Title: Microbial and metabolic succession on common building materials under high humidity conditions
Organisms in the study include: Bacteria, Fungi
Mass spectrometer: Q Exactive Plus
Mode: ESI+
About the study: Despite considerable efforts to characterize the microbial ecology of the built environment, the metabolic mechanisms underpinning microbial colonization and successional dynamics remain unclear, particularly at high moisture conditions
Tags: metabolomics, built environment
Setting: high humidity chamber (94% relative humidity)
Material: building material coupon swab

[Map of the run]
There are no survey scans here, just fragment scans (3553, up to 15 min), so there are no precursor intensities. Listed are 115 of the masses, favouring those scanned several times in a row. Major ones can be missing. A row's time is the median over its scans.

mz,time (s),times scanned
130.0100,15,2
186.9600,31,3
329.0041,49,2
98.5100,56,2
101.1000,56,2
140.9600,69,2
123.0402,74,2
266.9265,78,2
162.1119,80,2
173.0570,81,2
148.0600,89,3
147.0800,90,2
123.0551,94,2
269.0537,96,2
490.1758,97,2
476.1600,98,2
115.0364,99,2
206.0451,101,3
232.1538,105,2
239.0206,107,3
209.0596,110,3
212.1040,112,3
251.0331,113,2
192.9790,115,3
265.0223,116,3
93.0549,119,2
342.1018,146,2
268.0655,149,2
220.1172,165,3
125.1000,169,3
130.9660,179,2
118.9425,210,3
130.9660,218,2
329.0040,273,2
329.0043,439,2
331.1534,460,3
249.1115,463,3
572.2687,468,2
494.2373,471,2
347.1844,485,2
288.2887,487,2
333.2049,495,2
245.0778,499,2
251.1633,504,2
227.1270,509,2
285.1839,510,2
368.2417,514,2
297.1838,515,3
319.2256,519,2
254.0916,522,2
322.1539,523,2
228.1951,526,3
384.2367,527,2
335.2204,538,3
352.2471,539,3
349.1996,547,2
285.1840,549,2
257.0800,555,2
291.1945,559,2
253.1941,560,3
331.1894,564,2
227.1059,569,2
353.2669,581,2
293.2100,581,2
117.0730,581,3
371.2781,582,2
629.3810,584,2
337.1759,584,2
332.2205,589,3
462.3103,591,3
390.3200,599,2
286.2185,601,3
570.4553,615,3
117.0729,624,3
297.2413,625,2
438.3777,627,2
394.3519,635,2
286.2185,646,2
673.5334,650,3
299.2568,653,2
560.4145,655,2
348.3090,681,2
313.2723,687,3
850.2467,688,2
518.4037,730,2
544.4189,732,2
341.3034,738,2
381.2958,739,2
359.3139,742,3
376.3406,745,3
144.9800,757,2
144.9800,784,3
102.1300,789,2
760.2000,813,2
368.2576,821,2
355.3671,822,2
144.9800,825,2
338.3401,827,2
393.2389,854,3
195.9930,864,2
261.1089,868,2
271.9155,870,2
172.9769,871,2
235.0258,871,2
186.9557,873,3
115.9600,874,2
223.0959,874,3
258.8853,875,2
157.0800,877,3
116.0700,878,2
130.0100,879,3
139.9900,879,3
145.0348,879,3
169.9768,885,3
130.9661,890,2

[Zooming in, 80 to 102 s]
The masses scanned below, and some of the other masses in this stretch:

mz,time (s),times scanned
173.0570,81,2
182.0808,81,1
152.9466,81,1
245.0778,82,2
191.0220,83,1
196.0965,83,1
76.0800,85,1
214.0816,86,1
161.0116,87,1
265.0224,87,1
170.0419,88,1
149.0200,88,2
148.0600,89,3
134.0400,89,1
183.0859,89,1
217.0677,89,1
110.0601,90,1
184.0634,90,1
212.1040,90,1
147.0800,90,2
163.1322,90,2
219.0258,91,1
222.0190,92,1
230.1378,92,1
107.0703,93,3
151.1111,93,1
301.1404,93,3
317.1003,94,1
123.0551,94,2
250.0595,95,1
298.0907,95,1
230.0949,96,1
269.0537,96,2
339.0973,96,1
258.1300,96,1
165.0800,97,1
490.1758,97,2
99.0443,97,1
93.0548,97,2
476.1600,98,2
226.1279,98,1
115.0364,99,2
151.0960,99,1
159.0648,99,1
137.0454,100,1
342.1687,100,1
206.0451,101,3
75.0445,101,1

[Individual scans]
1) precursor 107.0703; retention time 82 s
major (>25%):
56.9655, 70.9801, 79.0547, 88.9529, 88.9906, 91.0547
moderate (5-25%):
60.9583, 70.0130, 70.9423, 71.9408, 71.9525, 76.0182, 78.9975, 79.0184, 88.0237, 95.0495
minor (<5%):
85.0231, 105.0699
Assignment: The ion is C4H11O3+. This scan alone may not settle the call. Much of the strong signal is not assigned to this ion.

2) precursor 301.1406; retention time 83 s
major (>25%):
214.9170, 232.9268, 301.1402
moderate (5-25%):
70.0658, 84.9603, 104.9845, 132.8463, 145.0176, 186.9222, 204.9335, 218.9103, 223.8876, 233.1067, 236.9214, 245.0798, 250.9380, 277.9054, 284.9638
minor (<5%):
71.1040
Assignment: Neutral losses: C4H8 to 245.0798. Small ions: 70.0658 C4H8N+. No confident formula. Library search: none.

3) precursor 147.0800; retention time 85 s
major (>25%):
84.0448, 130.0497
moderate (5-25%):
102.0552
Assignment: No confident formula. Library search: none.

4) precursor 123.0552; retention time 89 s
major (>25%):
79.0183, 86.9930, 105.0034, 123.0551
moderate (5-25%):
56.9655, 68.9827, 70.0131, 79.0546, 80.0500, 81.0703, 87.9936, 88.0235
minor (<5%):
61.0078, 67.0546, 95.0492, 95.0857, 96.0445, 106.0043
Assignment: The ion is C6H7N2O+. Much of the strong signal is not assigned to this ion.

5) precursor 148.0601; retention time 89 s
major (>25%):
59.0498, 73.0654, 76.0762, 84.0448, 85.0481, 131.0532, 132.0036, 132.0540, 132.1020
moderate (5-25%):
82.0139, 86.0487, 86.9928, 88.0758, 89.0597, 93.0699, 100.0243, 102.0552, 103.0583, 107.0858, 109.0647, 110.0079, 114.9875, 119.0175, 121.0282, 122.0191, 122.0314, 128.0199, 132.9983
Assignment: The ion is C5H10NO4+. Much of the strong signal is not assigned to this ion.

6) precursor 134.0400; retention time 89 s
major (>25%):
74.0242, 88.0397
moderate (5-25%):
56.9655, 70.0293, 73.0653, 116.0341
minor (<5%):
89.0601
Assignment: Small ions: 73.0653 C4H9O+, 70.0293 C3H4NO+. No confident formula. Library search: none.

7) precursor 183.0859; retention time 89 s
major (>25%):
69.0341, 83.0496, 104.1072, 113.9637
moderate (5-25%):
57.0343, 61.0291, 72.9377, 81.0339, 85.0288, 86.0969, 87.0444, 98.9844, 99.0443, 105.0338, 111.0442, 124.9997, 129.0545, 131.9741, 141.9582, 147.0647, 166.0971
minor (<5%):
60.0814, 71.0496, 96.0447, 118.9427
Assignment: Neutral losses: 2 H2O to 147.0647, 3 H2O to 129.0545. Small ions: 104.1072 C5H14NO+, 83.0496 C5H7O+, 81.0339 C5H5O+, 69.0341 C4H5O+, 61.0291 C2H5O2+. Possible markers: 104.1072 (choline). No confident formula. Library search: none.

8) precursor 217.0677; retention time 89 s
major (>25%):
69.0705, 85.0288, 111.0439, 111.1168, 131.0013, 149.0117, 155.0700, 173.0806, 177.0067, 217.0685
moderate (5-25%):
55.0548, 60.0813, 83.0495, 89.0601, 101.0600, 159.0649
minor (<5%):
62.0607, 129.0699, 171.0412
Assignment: Tentative composition C7H14NaO6+.

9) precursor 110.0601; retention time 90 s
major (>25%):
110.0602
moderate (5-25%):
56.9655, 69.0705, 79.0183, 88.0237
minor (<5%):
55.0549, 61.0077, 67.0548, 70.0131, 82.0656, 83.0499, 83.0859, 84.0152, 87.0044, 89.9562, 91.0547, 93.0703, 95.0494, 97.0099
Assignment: Tentative composition C6H8NO+. Another ion of the same compound would help confirm this.

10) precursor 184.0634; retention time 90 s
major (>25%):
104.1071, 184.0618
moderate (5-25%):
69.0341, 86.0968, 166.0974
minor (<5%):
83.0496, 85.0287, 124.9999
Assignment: Neutral losses: SO3 to 104.1071. Candidate ion formulas, none certain: C5H14NO4S+, score 0.88. Top candidate: [M+H]+ of C5H13NO4S. Under C5H14NO4S+: fragments: 104.1071 C5H14NO+, 86.0968 C5H12N+, 85.0287 C4H5O2+, 83.0496 C5H7O+, 69.0341 C4H5O+. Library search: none.

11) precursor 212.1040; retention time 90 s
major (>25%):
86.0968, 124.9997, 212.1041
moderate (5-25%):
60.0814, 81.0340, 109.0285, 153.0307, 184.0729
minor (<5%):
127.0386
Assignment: [M]+ of C7H19NO4P, probably 2-[ethoxy(hydroxy)phosphoryl]oxyethyl-trimethylazanium, CCOP(=O)(O)OCC[N+](C)(C)C. Confidence 0.77.
Ranked candidates for C7H19NO4P [M]+: 2-[ethoxy(hydroxy)phosphoryl]oxyethyl-trimethylazanium, CCOP(=O)(O)OCC[N+](C)(C)C: 77%; not listed: 23%
Peak formulas, by exact mass: 212.1041 C7H19NO4P+ precursor; 184.0729 C5H15NO4P+ phosphocholine head group; 153.0307 C4H10O4P+ (piece *CCOP(=O)(O)OCC); 124.9997 C2H6O4P+ (loss of C5H13N); 86.0968 C5H12N+; 81.0340 C5H5O+; 60.0814 C3H10N+ protonated trimethylamine

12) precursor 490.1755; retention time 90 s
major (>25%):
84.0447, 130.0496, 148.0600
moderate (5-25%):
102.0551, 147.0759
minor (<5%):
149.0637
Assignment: Reads as magnesium adduct ion (MgC17H30N4O11+). Confidence 0.56.

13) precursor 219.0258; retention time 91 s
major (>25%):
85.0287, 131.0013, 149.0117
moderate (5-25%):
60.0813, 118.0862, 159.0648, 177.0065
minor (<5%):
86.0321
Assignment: Tentative composition C6H12KO6+. This scan alone may not settle the call. Confidence 0.81.
Peak formulas, by exact mass: 85.0287 C4H5O2+

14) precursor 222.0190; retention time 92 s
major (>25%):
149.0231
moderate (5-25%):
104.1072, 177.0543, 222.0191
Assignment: Tentative composition C5H13KNO4S+. Another ion of the same compound would help confirm this. Much of the strong signal is not assigned to this ion.

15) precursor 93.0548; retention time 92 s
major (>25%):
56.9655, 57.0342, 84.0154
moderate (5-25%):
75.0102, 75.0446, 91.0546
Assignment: The ion is C3H9O3+. Another ion of the same compound would help confirm this. Much of the strong signal is not assigned to this ion.

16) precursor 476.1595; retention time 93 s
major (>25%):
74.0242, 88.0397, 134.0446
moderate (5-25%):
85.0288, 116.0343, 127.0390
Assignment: Small ions: 127.0390 C6H7O3+, 116.0343 C4H6NO3+, 88.0397 C3H6NO2+, 85.0288 C4H5O2+, 74.0242 C2H4NO2+. Candidate ion formulas, none certain: C29H22N3O4+, score 0.09. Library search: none.

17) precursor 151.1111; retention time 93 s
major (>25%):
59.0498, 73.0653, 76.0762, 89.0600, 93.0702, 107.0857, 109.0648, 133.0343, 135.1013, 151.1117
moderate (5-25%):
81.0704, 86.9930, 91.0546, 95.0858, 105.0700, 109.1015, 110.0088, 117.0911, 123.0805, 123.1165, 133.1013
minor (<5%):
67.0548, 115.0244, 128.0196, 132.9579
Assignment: The ion is C10H15O+. Confidence 0.92.
Peak formulas, by exact mass: 151.1117 C10H15O+ precursor; 133.1013 C10H13+ (loss of H2O); 123.1165 C9H15+ (loss of CO); 123.0805 C8H11O+ (loss of C2H4); 109.1015 C8H13+ (loss of C2H2O); 109.0648 C7H9O+ (loss of C3H6); 107.0857 C8H11+ (loss of C2H4O); 105.0700 C8H9+ (loss of C2H6O); 95.0858 C7H11+ (loss of C3H4O); 93.0702 C7H9+ (loss of C3H6O); 91.0546 C7H7+ (loss of C3H8O); 81.0704 C6H9+ (loss of C4H6O); 73.0653 C4H9O+ (loss of C6H6); 67.0548 C5H7+ (loss of C5H8O); 59.0498 C3H7O+ (loss of C7H8)

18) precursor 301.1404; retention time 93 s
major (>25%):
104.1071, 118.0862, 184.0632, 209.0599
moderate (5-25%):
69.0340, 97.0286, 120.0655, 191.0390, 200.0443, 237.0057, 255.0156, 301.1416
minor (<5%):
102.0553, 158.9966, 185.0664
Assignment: Tentative composition C16H22NaO4+. This scan alone may not settle the call. Much of the strong signal is not assigned to this ion.

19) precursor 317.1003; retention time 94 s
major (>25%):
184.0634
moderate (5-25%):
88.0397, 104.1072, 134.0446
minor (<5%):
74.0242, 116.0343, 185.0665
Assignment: Small ions: 104.1072 C5H14NO+, 88.0397 C3H6NO2+. No confident formula. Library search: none.

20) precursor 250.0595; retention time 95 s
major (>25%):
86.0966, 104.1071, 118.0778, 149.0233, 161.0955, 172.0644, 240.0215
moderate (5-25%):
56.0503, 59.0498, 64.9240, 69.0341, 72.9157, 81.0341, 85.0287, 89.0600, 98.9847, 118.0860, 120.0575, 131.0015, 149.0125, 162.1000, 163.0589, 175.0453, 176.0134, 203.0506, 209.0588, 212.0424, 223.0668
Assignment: Small ions: 118.0860 C5H12NO2+, 89.0600 C4H9O2+, 86.0966 C5H12N+, 85.0287 C4H5O2+, 81.0341 C5H5O+, 69.0341 C4H5O+, 59.0498 C3H7O+. Possible markers: 86.0966 (leucine or isoleucine immonium). No confident formula. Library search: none.

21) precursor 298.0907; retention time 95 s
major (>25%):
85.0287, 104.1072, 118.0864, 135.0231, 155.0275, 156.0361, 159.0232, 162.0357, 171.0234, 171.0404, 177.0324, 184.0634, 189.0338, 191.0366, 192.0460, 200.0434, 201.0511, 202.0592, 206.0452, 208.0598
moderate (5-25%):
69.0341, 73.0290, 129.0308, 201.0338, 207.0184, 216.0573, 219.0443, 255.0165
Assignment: Small ions: 118.0864 C5H12NO2+, 104.1072 C5H14NO+, 85.0287 C4H5O2+, 73.0290 C3H5O2+, 69.0341 C4H5O+. Possible markers: 104.1072 (choline). No confident formula. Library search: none.

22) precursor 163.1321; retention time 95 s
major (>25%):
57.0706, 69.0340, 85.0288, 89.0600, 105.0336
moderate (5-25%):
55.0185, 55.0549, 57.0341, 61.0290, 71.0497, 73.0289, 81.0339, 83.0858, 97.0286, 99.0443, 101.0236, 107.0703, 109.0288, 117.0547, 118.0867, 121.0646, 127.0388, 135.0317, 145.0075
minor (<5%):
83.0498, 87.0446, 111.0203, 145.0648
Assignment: Ion C8H19O3+, likely [M+H]+ of C8H18O3; structure open.

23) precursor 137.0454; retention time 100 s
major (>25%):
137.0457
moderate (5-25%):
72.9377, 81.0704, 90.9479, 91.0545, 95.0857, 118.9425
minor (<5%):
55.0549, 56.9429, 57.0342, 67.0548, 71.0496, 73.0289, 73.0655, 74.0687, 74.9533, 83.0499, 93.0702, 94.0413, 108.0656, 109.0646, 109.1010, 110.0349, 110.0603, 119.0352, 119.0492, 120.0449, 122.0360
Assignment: Ion C5H5N4O+, likely [M+H]+ of C5H4N4O; structure open.

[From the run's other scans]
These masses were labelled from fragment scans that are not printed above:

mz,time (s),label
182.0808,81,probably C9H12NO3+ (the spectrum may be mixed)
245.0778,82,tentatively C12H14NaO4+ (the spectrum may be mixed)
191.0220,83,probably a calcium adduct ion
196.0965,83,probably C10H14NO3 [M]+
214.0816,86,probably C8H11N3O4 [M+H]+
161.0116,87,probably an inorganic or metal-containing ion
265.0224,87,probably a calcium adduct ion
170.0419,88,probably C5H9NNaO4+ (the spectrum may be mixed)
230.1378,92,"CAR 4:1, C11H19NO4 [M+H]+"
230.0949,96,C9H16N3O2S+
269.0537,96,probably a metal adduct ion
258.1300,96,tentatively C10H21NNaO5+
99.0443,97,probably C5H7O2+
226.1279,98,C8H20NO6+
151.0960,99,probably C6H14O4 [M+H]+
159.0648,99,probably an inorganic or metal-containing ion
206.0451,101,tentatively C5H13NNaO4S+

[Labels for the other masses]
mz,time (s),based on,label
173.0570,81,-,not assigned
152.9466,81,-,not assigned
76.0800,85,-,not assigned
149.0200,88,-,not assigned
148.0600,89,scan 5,probably C5H10NO4+ (the spectrum may be mixed)
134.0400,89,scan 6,not assigned
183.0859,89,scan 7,not assigned
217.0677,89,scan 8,tentatively C7H14NaO6+
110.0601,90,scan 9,tentatively C6H8NO+
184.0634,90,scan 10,not assigned
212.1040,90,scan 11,"likely 2-[ethoxy(hydroxy)phosphoryl]oxyethyl-trimethylazanium, C7H19NO4P [M]+"
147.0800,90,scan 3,not assigned
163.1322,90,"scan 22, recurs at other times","probably C8H18O3 [M+H]+ (perhaps background, or a peak's tail)"
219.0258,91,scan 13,tentatively C6H12KO6+
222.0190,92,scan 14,tentatively C5H13KNO4S+ (the spectrum may be mixed)
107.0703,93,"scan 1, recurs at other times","probably C4H11O3+ (the spectrum may be mixed) (perhaps background, or a peak's tail)"
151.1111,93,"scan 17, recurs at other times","C10H15O+ (perhaps background, or a peak's tail)"
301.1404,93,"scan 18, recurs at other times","tentatively C16H22NaO4+ (the spectrum may be mixed) (perhaps background, or a peak's tail)"
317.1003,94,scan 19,not assigned
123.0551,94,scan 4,probably C6H7N2O+ (the spectrum may be mixed)
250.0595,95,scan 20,not assigned
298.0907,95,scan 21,not assigned
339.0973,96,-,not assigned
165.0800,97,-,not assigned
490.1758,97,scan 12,probably a magnesium adduct ion
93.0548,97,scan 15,probably C3H9O3+ (the spectrum may be mixed)
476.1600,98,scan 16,not assigned
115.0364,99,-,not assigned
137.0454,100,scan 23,probably C5H4N4O [M+H]+
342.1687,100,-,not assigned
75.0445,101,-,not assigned